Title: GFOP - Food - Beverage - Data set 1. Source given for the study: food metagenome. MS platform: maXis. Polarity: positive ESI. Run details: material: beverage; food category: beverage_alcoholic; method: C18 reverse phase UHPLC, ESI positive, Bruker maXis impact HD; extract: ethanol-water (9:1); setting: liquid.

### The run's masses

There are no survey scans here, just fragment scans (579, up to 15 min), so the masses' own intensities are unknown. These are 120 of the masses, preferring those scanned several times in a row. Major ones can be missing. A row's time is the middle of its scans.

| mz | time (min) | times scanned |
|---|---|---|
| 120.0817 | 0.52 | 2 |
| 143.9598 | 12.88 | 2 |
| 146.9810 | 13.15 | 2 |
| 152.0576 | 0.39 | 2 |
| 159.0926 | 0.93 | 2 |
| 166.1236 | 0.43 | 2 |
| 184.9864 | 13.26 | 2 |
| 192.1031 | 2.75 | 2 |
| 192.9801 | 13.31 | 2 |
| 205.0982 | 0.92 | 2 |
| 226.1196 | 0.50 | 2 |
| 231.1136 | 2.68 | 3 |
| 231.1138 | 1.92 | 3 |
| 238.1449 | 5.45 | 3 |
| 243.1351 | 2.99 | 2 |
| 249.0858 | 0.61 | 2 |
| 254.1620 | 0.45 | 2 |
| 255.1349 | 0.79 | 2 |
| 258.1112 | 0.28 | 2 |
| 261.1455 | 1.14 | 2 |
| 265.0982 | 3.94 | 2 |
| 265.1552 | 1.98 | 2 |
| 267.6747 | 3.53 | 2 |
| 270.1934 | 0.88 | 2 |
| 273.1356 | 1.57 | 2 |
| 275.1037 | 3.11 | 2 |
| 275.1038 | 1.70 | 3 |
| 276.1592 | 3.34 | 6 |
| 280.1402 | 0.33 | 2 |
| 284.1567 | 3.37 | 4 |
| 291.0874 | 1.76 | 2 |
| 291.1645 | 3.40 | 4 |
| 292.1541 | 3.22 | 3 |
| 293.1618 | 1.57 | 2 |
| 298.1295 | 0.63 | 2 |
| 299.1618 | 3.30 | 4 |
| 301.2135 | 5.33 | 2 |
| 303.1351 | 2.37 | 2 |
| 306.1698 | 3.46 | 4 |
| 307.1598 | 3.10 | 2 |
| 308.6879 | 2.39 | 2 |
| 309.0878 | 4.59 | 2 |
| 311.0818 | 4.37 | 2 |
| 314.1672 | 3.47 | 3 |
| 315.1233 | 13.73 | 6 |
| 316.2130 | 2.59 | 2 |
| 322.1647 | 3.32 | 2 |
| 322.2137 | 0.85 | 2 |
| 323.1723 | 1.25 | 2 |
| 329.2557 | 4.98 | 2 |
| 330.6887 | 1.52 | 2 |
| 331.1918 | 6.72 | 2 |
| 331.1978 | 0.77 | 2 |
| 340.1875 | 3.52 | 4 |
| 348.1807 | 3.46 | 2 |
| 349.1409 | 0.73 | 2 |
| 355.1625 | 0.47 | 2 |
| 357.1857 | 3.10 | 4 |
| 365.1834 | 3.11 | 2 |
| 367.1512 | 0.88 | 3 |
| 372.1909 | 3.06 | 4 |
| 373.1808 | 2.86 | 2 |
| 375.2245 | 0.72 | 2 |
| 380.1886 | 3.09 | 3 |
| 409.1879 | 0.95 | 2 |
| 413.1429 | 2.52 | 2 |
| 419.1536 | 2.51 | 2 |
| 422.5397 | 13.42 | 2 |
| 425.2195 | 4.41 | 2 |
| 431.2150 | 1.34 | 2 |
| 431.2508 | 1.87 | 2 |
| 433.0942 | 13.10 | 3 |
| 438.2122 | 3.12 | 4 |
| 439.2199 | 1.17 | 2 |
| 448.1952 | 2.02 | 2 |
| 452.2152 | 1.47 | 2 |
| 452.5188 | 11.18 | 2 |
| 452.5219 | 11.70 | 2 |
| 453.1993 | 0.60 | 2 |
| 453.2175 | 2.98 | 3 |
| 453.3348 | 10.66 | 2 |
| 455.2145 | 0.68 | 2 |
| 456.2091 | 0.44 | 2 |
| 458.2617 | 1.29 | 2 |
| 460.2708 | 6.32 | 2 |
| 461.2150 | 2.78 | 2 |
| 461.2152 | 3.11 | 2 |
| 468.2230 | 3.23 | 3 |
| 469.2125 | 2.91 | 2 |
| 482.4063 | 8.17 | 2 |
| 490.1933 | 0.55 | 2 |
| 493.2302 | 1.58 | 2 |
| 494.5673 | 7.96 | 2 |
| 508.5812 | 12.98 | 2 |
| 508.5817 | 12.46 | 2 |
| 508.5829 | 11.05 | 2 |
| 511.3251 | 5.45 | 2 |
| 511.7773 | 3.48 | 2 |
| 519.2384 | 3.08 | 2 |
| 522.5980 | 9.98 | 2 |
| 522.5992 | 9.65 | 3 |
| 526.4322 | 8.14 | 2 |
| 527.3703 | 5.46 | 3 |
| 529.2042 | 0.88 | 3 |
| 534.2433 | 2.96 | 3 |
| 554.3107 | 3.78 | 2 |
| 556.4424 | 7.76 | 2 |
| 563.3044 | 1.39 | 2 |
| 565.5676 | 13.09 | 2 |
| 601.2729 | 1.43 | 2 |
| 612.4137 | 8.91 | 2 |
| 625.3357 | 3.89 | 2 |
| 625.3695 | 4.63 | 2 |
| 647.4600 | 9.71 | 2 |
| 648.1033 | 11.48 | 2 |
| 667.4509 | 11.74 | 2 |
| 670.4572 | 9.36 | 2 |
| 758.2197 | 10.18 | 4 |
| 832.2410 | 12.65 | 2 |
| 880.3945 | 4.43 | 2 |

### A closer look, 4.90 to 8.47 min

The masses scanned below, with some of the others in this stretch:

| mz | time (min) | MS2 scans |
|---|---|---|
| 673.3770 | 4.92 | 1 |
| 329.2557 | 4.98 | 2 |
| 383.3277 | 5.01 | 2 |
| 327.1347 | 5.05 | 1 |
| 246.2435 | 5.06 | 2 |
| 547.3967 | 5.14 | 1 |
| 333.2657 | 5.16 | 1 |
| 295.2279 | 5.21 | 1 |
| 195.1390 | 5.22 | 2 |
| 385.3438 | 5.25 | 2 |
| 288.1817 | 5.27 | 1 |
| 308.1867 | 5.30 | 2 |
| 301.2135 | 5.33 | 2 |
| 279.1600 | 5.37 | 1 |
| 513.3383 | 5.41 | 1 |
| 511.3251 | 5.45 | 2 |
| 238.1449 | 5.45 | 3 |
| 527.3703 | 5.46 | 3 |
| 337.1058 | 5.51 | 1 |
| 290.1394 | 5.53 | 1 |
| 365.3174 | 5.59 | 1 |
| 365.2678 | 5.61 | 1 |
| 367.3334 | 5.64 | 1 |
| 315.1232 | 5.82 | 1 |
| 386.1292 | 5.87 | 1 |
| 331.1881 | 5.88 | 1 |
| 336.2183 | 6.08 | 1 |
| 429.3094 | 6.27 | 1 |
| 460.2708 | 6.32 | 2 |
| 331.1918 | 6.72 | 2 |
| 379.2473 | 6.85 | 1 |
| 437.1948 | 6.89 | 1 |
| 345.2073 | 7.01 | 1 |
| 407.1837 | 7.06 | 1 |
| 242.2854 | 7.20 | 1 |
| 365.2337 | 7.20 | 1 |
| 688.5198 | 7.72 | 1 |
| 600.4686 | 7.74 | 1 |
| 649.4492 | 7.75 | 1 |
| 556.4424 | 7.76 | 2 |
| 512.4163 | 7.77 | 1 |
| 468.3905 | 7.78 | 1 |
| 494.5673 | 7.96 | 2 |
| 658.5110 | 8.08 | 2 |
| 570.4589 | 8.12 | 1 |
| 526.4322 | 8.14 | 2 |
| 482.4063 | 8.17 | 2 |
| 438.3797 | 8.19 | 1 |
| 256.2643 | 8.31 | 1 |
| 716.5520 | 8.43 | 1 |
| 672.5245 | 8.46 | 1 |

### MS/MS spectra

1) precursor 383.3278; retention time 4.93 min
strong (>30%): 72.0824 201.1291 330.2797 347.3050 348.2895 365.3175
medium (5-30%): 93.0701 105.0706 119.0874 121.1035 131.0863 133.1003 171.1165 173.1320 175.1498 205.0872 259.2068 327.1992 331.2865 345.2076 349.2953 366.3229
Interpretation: Neutral losses: H2O to 365.3175. Low-mass fragments fit 131.0863 C10H11+, 105.0706 C8H9+, 93.0701 C7H9+.

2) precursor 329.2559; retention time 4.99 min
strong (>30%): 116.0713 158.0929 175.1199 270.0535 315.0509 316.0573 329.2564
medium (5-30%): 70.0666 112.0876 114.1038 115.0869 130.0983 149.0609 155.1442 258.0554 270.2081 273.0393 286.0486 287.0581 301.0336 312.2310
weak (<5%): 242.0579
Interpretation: Ion C16H33N4O3+, likely [M+H]+ of C16H32N4O3; structure open. Confidence 0.95.
Fragment ions: 112.0876 C5H10N3+; 114.1038 C5H12N3+; 115.0869 C5H11N2O+; 116.0713 C5H10NO2+; 130.0983 C5H12N3O+ (C11H21NO2 lost); 149.0609 C9H9O2+; 155.1442 C10H19O+ (C6H14N4O2 lost); 158.0929 C6H12N3O2+ (C10H21NO lost); 175.1199 C6H15N4O2+ (C10H18O lost); 270.2081 C15H28NO3+ (CH5N3 lost); 312.2310 C16H30N3O3+ (NH3 lost); 329.2564 C16H33N4O3+ precursor
Chance of each structure for C16H32N4O3 [M+H]+: C10:0 N-Acyl Arginine, CCCCCCCCCC(=O)NC(CCCNC(=N)N)C(=O)O (in silico): 13%; other: 87%

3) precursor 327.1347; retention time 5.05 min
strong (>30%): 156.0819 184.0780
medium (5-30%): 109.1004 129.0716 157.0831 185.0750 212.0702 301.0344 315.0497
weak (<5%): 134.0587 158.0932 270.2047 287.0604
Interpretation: Low-mass fragments fit 156.0819 C11H10N+, 129.0716 C10H9+.

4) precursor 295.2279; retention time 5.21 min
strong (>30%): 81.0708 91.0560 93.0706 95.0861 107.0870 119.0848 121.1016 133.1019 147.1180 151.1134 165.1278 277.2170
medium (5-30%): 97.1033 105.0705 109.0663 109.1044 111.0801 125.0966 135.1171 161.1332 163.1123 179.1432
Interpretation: Tentatively the lipid FA 18:3;O (C18H30O3, [M+H]+). Confidence 0.69.
Fragment ions: 81.0708 C6H9+; 93.0706 C7H9+; 95.0861 C7H11+; 105.0705 C8H9+ (C10H22O3 lost); 107.0870 C8H11+ (C10H20O3 lost); 109.0663 C7H9O+ (C11H22O2 lost); 121.1016 C9H13+ (C9H18O3 lost); 125.0966 C8H13O+ (C10H18O2 lost); 133.1019 C10H13+ (C8H18O3 lost); 135.1171 C10H15+ (C8H16O3 lost); 147.1180 C11H15+ (C7H16O3 lost); 151.1134 C10H15O+ (C8H16O2 lost); 161.1332 C12H17+ (C6H14O3 lost); 163.1123 C11H15O+ (C7H16O2 lost); 165.1278 C11H17O+ (C7H14O2 lost); 179.1432 C12H19O+ (C6H12O2 lost); 277.2170 C18H29O2+ (H2O lost)

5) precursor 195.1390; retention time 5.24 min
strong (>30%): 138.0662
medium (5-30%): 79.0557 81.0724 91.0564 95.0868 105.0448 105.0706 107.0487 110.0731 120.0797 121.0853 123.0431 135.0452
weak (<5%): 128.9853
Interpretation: Ion formula probably C12H19O2+. The call may need more than this one scan.

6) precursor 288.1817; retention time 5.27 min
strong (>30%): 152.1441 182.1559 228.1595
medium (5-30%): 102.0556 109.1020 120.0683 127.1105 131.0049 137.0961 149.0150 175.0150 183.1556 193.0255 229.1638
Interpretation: Low-mass fragments fit 152.1441 C10H18N+, 109.1020 C8H13+, 102.0556 C4H8NO2+.

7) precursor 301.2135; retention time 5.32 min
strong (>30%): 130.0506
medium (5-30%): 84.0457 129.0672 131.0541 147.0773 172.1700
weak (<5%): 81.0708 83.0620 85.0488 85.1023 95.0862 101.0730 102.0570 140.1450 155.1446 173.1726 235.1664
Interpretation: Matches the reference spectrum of Gln-C10:0. Formula C15H28N2O4, ion [M+H]+, structure CCCCCCCCCC(=O)NC(CCC(N)=O)C(=O)O.
Fragment ions: 81.0708 C6H9+; 84.0457 C4H6NO+; 85.1023 C6H13+; 95.0862 C7H11+; 129.0672 C5H9N2O2+ (C10H20O2 lost); 130.0506 C5H8NO3+ (C10H21NO lost); 147.0773 C5H11N2O3+ (C10H18O lost); 155.1446 C10H19O+ (C5H10N2O3 lost); 172.1700 C10H22NO+ (C5H7NO3 lost)

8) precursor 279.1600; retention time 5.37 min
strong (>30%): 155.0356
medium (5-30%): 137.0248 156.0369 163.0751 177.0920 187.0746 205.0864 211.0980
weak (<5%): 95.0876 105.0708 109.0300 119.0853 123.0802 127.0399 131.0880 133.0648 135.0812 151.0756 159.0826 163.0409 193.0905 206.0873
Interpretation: [M+H]+ of C16H22O4, probably CC(C)=CCC1=C(O)C(O)(CC=C(C)C)C(=O)CC1=O. Confidence 0.74.
Fragment ions: 137.0248 C7H5O3+ (C9H18O lost); 155.0356 C7H7O4+ (C9H16 lost); 177.0920 C11H13O2+ (C5H10O2 lost); 205.0864 C12H13O3+ (C4H10O lost); 211.0980 C11H15O4+ (C5H8 lost)
Chance of each structure for C16H22O4 [M+H]+: CC(C)=CCC1=C(O)C(O)(CC=C(C)C)C(=O)CC1=O: 74%; other: 26%

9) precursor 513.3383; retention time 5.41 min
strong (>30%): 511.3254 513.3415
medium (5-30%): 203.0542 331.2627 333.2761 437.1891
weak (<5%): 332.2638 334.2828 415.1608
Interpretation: Neutral losses: C6H12O6 to 333.2761. Formula candidates: C27H49N2O5S+ 0.36.

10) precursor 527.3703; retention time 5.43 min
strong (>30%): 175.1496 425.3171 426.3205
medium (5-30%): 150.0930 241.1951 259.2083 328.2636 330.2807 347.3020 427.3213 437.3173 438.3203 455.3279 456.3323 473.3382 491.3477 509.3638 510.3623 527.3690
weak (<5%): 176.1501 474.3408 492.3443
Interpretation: Ion C28H51N2O7+, likely [M+H]+ of C28H50N2O7; structure open. Confidence 0.84.
Fragment ions: 150.0930 C9H12NO+; 175.1496 C13H19+; 259.2083 C18H27O+; 330.2807 C22H36NO+ (C6H15NO6 lost); 437.3173 C28H41N2O2+; 455.3279 C28H43N2O3+; 509.3638 C28H49N2O6+ (H2O lost); 527.3690 C28H51N2O7+ precursor

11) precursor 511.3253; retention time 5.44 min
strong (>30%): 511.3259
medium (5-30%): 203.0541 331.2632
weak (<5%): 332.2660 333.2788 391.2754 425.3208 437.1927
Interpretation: Ion C26H48NaO8+, likely [M+Na]+ of C26H48O8; structure open. Confidence 0.96.
Fragment ions: 203.0541 C6H12NaO6+; 331.2632 C20H36NaO2+ (C6H12O6 lost); 333.2788 C20H38NaO2+ (C6H10O6 lost); 511.3259 C26H48NaO8+ precursor

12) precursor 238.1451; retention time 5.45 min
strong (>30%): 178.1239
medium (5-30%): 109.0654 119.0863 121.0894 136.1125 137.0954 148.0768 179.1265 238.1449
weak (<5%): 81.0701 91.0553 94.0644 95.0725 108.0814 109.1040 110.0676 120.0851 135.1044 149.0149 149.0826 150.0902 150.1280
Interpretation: Ion C13H20NO3+, likely [M+H]+ of C13H19NO3; structure open. Confidence 0.85.
Fragment ions: 109.0654 C7H9O+ (C6H11NO2 lost); 119.0863 C9H11+ (C4H9NO3 lost); 136.1125 C9H14N+ (C4H6O3 lost); 148.0768 C9H10NO+ (C4H10O2 lost); 178.1239 C11H16NO+ (C2H4O2 lost); 238.1449 C13H20NO3+ precursor

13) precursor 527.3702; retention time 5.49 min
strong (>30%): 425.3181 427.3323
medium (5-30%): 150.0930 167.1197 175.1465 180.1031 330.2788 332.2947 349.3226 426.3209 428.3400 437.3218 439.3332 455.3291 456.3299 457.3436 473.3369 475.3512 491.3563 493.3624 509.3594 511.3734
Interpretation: Ion C28H51N2O7+, likely [M+H]+ of C28H50N2O7; structure open. Confidence 0.80.
Fragment ions: 150.0930 C9H12NO+; 167.1197 C9H15N2O+; 180.1031 C10H14NO2+; 349.3226 C22H41N2O+ (C6H10O6 lost); 425.3181 C27H41N2O2+; 428.3400 C24H46NO5+ (C4H5NO2 lost); 455.3291 C28H43N2O3+; 509.3594 C28H49N2O6+ (H2O lost)

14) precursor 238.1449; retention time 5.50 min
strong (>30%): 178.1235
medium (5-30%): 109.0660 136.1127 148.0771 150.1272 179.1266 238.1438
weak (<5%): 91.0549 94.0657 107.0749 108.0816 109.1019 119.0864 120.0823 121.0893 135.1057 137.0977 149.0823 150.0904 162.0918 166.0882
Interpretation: Ion C13H20NO3+, likely [M+H]+ of C13H19NO3; structure open. Confidence 0.86.
Fragment ions: 109.0660 C7H9O+ (C6H11NO2 lost); 119.0864 C9H11+ (C4H9NO3 lost); 136.1127 C9H14N+ (C4H6O3 lost); 137.0977 C9H13O+ (C4H7NO2 lost); 148.0771 C9H10NO+ (C4H10O2 lost); 178.1235 C11H16NO+ (C2H4O2 lost); 238.1438 C13H20NO3+ precursor

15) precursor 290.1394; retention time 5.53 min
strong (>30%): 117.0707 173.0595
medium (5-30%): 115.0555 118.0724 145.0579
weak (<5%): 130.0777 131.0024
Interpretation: Composition C16H20NO4+; not identified further. Confidence 1.00. Likely class: Carboxylic acids and derivatives.
Fragment ions: 115.0555 C9H7+ (C7H13NO4 lost); 117.0707 C9H9+ (C7H11NO4 lost)

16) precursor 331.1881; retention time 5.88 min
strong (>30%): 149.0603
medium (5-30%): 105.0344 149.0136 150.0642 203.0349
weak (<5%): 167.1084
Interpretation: Ion formula probably C18H28NaO4+. Confidence 0.70.
Fragment ions: 105.0344 C7H5O+; 149.0603 C9H9O2+ (C9H19NaO2 lost); 167.1084 C10H15O2+ (C8H13NaO2 lost)
Chance of each structure for C18H28O4 [M+Na]+: 2-(2-heptoxyethoxy)ethyl benzoate, CCCCCCCOCCOCCOC(=O)c1ccccc1: 34%; other: 66%

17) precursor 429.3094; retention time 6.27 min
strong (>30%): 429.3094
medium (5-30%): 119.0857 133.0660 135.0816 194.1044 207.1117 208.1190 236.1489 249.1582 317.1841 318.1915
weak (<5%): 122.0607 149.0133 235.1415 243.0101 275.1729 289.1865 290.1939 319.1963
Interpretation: Low-mass fragments fit 135.0816 C9H11O+, 119.0857 C9H11+. Formula candidates: C21H41N4O5+ 0.17.

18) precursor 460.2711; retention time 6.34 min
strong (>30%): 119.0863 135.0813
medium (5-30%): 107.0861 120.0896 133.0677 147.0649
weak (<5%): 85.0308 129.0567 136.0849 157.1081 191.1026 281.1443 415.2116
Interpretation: Ion C26H38NO6+, likely [M+NH4]+ of C26H34O6; structure open. This scan alone may not settle the call. Confidence 0.83.
Fragment ions: 107.0861 C8H11+; 119.0863 C9H11+; 135.0813 C9H11O+

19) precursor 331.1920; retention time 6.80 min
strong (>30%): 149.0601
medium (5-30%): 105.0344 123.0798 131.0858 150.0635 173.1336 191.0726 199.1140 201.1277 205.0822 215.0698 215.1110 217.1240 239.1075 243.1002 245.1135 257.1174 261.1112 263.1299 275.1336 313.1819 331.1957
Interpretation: Ion C20H27O4+, likely [M+H]+ of C20H26O4; structure open. Confidence 0.73.
Fragment ions: 105.0344 C7H5O+; 131.0858 C10H11+; 149.0601 C9H9O2+ (C11H18O2 lost); 173.1336 C13H17+ (C7H10O4 lost); 191.0726 C11H11O3+ (C9H16O lost); 199.1140 C14H15O+ (C6H12O3 lost); 201.1277 C14H17O+ (C6H10O3 lost); 217.1240 C14H17O2+ (C6H10O2 lost); 263.1299 C15H19O4+ (C5H8 lost); 313.1819 C20H25O3+ (H2O lost); 331.1957 C20H27O4+ precursor
Chance of each structure for C20H26O4 [M+H]+: Cannabidivarinic acid, C=C(C)C1CCC(C)=CC1c1c(O)cc(CCC)c(C(=O)O)c1O: 10%; Dehydrohautriwaic acid, CC1CCC2(CO)C(C(=O)O)=CC=CC2C1(C)CCc1ccoc1: 10%; other: 80%

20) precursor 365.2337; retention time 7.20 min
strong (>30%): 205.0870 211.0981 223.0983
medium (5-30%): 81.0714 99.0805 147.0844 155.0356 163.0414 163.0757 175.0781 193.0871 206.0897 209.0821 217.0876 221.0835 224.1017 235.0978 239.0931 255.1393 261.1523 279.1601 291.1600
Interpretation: Ion C21H33O5+, likely [M+H]+ of C21H32O5; structure open. Confidence 0.86.
Fragment ions: 81.0714 C6H9+; 99.0805 C6H11O+; 155.0356 C7H7O4+; 163.0757 C10H11O2+; 193.0871 C11H13O3+ (C10H20O2 lost); 205.0870 C12H13O3+ (C9H20O2 lost); 209.0821 C11H13O4+ (C10H20O lost); 211.0981 C11H15O4+ (C10H18O lost); 221.0835 C12H13O4+ (C9H20O lost); 223.0983 C12H15O4+ (C9H18O lost); 235.0978 C13H15O4+ (C8H18O lost); 239.0931 C12H15O5+ (C9H18 lost); 279.1601 C16H23O4+ (C5H10O lost); 291.1600 C17H23O4+ (C4H10O lost)
Chance of each structure for C21H32O5 [M+H]+: CC(C)=CCC1=C(O)C(O)(CCC(C)C)C(=O)C(C(=O)CC(C)C)=C1O: 28%; CC(C)=CCC(O)C1(O)C(O)=C(C(=O)CC(C)C)C(=O)C1CC=C(C)C: 18%; CCC(C)C(=O)C1C(=O)C(CC=C(C)C)C(O)C(O)(CC=C(C)C)C1=O: 4%; other: 50%

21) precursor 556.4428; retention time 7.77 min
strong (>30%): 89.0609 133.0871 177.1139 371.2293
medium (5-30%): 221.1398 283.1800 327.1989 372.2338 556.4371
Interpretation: Likely Octaethylene glycol monododecyl ether, CCCCCCCCCCCCOCCOCCOCCOCCOCCOCCOCCOCCO or a close isomer (C28H58O9, [M+NH4]+). Confidence 0.74. Likely class: Organooxygen compounds.
Fragment ions: 89.0609 C4H9O2+; 133.0871 C6H13O3+; 177.1139 C8H17O4+; 221.1398 C10H21O5+; 371.2293 C16H35O9+ (C12H27N lost)

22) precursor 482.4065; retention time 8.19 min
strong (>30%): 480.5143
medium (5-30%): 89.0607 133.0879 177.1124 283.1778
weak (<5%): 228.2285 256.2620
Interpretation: Composition C25H56NO7+; not identified further. This scan alone may not settle the call. Some main peaks are unassigned, so the spectrum may be mixed.

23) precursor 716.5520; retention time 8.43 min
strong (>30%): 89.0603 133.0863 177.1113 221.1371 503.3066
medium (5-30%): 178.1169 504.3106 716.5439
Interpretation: Ion C36H78NO12+, likely [M+NH4]+ of C36H74O12; structure open. Confidence 0.74. Likely class: Organooxygen compounds.
Fragment ions: 89.0603 C4H9O2+; 133.0863 C6H13O3+; 503.3066 C22H47O12+
Chance of each structure for C36H74O12 [M+NH4]+: CCCCCCCCCCCCCCOCCOCCOCCOCCOCCOCCOCCOCCOCCOCCOCCO: 46%; other: 54%

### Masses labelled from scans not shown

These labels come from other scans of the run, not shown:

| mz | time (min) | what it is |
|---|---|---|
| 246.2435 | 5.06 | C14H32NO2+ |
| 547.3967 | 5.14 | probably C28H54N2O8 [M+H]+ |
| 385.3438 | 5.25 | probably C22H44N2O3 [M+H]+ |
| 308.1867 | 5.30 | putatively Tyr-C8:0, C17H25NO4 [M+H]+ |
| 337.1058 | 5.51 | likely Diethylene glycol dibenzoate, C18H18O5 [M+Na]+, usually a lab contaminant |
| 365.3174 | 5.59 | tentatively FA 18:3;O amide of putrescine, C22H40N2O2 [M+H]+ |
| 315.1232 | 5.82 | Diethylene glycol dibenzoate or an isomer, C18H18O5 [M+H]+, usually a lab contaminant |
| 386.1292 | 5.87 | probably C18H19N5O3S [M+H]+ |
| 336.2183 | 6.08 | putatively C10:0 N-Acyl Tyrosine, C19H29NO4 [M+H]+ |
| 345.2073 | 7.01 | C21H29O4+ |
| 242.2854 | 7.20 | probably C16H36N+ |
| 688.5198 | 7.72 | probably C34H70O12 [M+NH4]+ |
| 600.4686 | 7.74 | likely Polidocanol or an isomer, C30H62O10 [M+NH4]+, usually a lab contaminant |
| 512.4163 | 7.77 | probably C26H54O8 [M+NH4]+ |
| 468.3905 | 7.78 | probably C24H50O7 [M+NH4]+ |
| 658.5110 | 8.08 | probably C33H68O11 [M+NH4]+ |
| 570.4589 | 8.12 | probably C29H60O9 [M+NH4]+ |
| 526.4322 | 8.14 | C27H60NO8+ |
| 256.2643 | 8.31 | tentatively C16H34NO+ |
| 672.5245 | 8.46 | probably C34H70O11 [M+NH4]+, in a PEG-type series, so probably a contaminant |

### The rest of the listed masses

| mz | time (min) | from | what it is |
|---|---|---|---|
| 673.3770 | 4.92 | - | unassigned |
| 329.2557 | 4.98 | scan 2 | probably C16H32N4O3 [M+H]+ |
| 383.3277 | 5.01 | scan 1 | unassigned |
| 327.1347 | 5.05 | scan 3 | unassigned |
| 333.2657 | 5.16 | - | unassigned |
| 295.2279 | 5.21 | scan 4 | tentatively FA 18:3;O, C18H30O3 [M+H]+ |
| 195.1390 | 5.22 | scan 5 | tentatively C12H19O2+ |
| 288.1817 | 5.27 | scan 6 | unassigned |
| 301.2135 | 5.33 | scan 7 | putatively Gln-C10:0, C15H28N2O4 [M+H]+ |
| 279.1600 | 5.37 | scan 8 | likely CC(C)=CCC1=C(O)C(O)(CC=C(C)C)C(=O)CC1=O, C16H22O4 [M+H]+ |
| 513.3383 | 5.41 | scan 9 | unassigned |
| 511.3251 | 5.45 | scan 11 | probably C26H48O8 [M+Na]+ |
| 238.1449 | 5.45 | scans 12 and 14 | probably C13H19NO3 [M+H]+ |
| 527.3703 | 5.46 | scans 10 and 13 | probably C28H50N2O7 [M+H]+ |
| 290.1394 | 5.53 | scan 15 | C16H20NO4+ |
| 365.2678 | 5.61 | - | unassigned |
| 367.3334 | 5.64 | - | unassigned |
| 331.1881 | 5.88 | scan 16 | tentatively C18H28NaO4+ |
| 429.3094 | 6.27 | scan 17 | unassigned |
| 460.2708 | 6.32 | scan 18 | probably C26H34O6 [M+NH4]+ |
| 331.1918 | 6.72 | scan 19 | probably C20H26O4 [M+H]+ |
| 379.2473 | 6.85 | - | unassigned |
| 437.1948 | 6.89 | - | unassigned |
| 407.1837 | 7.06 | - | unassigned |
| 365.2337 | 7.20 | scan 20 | probably C21H32O5 [M+H]+ |
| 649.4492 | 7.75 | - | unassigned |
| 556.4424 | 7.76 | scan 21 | likely Octaethylene glycol monododecyl ether or an isomer, C28H58O9 [M+NH4]+, usually a lab contaminant |
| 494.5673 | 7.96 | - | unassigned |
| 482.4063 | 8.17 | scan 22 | probably C25H56NO7+ (the spectrum may be mixed) |
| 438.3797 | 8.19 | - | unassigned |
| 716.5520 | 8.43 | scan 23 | probably C36H74O12 [M+NH4]+, in a PEG-type series, so probably a contaminant |